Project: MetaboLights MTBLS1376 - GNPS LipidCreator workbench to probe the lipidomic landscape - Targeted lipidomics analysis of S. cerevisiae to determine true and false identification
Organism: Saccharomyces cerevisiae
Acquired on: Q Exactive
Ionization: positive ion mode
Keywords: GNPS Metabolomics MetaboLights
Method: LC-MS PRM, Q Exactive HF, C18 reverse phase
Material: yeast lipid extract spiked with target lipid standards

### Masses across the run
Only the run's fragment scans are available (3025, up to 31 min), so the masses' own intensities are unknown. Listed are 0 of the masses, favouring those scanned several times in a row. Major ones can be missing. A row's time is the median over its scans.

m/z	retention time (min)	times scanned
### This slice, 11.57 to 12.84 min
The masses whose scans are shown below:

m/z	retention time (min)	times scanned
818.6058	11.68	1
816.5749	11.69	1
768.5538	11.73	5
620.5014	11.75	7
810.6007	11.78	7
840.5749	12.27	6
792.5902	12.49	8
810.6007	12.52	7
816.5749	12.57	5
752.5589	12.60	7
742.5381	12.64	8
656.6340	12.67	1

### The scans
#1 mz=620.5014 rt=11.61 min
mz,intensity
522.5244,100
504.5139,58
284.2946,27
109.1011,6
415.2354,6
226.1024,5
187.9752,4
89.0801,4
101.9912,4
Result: Lipid CerP 34:0;O2 (C34H70NO6P, [M+H]+); chains and positions are not fixed. (p = 0.93).
Assigned peaks: 522.5244 C34H68NO2+ | 284.2946 C18H38NO+ | 109.1011 C8H13+

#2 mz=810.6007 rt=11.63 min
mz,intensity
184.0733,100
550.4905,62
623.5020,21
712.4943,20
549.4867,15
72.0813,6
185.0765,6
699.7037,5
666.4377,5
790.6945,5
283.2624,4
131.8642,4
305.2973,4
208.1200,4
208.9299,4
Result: Lipid: PC 38:4 (C46H84NO8P, [M+H]+).
Assigned peaks: 623.5020 C34H72O7P+ | 549.4867 C35H65O4+ | 283.2624 C18H35O2+ | 72.0813 C4H10N+

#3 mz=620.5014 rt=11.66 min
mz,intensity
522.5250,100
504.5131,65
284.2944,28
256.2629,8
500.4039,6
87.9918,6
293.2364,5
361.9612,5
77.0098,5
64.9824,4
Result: Lipid CerP 34:0;O2 (C34H70NO6P, [M+H]+); chains and positions are not fixed. (p = 0.94).
Assigned peaks: 522.5250 C34H68NO2+ | 284.2944 C18H38NO+ | 256.2629 C16H34NO+

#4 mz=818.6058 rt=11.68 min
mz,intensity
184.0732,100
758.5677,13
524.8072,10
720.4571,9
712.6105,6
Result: Lipid: PC O-40:7 (C48H84NO7P, [M+H]+).

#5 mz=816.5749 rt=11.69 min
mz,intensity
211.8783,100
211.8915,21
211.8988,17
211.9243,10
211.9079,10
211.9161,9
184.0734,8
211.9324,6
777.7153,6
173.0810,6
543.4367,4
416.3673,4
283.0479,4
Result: Best ion formula, uncertain: C44H83NO10P+. The call may need more than this one scan. Some main peaks are unassigned, so the spectrum may be mixed.

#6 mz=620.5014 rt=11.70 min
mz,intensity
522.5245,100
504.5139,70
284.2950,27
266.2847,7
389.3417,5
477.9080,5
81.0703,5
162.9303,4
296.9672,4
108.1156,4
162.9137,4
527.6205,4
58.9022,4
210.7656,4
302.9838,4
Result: Lipid CerP 34:0;O2 (C34H70NO6P, [M+H]+); chains and positions are not fixed. (p = 0.92).
Assigned peaks: 522.5245 C34H68NO2+ | 284.2950 C18H38NO+ | 266.2847 C18H36N+ | 81.0703 C6H9+

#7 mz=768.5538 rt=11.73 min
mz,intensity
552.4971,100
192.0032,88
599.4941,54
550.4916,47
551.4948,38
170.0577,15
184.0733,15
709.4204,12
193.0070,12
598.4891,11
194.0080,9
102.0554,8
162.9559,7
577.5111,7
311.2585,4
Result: Best ion formula, uncertain: C43H79NO8P+. (p = 0.79). Likely class: Glycerophospholipids.
Assigned peaks: 311.2585 C19H35O3+ | 170.0577 C4H13NO4P+ | 102.0554 C4H8NO2+

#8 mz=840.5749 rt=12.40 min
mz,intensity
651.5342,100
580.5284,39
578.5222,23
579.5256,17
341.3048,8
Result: Level 3: PG 40:6 | C46H79O10P | [M+NH4]+.
Assigned peaks: 341.3048 C21H41O3+

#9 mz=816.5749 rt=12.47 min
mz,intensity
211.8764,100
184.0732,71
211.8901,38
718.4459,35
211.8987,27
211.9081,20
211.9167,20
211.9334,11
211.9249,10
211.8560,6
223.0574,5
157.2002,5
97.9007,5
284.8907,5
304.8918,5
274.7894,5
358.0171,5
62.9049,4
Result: Best ion formula, uncertain: C44H83NO10P+. The call may need more than this one scan. Some main peaks are unassigned, so the spectrum may be mixed.

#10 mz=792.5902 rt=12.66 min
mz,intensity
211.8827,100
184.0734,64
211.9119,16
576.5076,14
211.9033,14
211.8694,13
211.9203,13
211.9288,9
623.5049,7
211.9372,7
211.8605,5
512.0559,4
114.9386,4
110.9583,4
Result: ether phosphatidylcholine; PC O-38:6; C46H82NO7P; [M+H]+.
Assigned peaks: 623.5049 C41H67O4+

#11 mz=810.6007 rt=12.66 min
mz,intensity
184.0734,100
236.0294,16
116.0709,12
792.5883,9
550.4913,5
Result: [M+H]+ of PC 38:4, C46H84NO8P (rule-based lipid annotation).
Assigned peaks: 116.0709 C5H10NO2+

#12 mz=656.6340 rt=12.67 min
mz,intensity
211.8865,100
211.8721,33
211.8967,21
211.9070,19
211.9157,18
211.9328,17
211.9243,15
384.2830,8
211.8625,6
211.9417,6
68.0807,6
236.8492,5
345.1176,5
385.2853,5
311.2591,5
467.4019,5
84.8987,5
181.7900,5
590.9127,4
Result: Reads as inorganic or metal-containing ion. (p = 0.80)

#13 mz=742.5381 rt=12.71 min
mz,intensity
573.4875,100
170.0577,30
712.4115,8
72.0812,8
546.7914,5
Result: Likely formula C41H76NO8P ([M+H]+, ion C41H77NO8P+). (p = 0.98). Likely class: Glycerophospholipids.
Ranked candidates for C41H76NO8P [M+H]+: 0.09 CCCCCC=CCC=CCC=CCCCCC(=O)OCC(COP(=O)(O)OCCN(C)C)OC(=O)CCCCCCCCCCCCCCC | 0.06 CCCCCC=CCC=CCCCCCCCC(=O)OC(COC(=O)CCCCCCCC=CCCCCCC)COP(=O)(O)OCCN(C)C | 0.03 CCCCC=CCCCCCCCC(=O)OC(COC(=O)CCCCCCCCCC=CCC=CCCCCC)COP(=O)(O)OCCN(C)C | 0.82 other
Assigned peaks: 573.4875 C37H65O4+ | 170.0577 C4H13NO4P+ | 72.0812 C4H10N+

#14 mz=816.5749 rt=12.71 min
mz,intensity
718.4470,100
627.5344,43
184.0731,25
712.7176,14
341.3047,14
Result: [M+NH4]+ of PG 38:4, C44H79O10P (rule-based lipid annotation).
Assigned peaks: 627.5344 C41H71O4+ | 341.3047 C21H41O3+

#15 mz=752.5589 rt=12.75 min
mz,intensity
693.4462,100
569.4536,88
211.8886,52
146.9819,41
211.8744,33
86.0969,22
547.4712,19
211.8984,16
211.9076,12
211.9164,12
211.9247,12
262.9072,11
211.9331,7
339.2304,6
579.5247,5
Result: Best ion formula, uncertain: C43H79NO7P+. A better scan would help confirm this.

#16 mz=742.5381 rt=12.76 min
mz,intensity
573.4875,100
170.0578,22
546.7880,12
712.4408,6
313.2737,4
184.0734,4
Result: Likely formula C41H76NO8P ([M+H]+, ion C41H77NO8P+). (p = 0.97). Likely class: Glycerophospholipids.
Ranked candidates for C41H76NO8P [M+H]+: 0.09 CCCCCC=CCC=CCC=CCCCCC(=O)OCC(COP(=O)(O)OCCN(C)C)OC(=O)CCCCCCCCCCCCCCC | 0.06 CCCCCC=CCC=CCCCCCCCC(=O)OC(COC(=O)CCCCCCCC=CCCCCCC)COP(=O)(O)OCCN(C)C | 0.03 CCCCC=CCCCCCCCC(=O)OC(COC(=O)CCCCCCCCCC=CCC=CCCCCC)COP(=O)(O)OCCN(C)C | 0.82 other
Assigned peaks: 573.4875 C37H65O4+ | 313.2737 C19H37O3+ | 170.0578 C4H13NO4P+

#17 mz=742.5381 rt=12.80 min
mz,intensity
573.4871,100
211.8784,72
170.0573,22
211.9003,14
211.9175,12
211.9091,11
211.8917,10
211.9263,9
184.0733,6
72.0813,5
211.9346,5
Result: Likely formula C41H76NO8P ([M+H]+, ion C41H77NO8P+). (p = 0.92). Likely class: Glycerophospholipids.
Ranked candidates for C41H76NO8P [M+H]+: 0.07 CCCCCC=CCC=CCCCCCCCC(=O)OCC(COP(=O)(O)OCCN(C)C)OC(=O)CCCCCCCC=CCCCCCC | 0.07 CCCCCC=CCC=CCCCCCCCC(=O)OC(COC(=O)CCCCCCCC=CCCCCCC)COP(=O)(O)OCCN(C)C | 0.86 other
Assigned peaks: 573.4871 C37H65O4+ | 170.0573 C4H13NO4P+ | 72.0813 C4H10N+

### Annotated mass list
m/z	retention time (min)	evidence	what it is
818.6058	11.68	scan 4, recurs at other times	PC O-40:7, C48H84NO7P [M+H]+ (perhaps background, or a peak's tail)
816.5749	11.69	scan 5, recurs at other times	tentatively C44H83NO10P+ (the spectrum may be mixed) (perhaps background, or a peak's tail)
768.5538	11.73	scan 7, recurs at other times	tentatively C43H79NO8P+ (perhaps background, or a peak's tail)
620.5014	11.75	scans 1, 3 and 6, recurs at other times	CerP 34:0;O2, C34H70NO6P [M+H]+ (perhaps background, or a peak's tail)
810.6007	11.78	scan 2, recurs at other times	PC 38:4, C46H84NO8P [M+H]+ (perhaps background, or a peak's tail)
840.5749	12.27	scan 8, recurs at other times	PG 40:6 or its isomer BMP, C46H79O10P [M+NH4]+ (perhaps background, or a peak's tail)
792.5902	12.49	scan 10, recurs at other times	PC O-38:6, C46H82NO7P [M+H]+ (perhaps background, or a peak's tail)
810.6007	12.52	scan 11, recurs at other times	PC 38:4, C46H84NO8P [M+H]+ (perhaps background, or a peak's tail)
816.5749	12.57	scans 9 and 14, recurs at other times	PG 38:4 or its isomer BMP, C44H79O10P [M+NH4]+ (perhaps background, or a peak's tail)
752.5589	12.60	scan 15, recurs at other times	tentatively C43H79NO7P+ (perhaps background, or a peak's tail)
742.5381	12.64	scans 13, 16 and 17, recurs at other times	probably C41H76NO8P [M+H]+ (perhaps background, or a peak's tail)
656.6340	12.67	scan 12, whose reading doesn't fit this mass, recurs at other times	not assigned (perhaps background, or a peak's tail)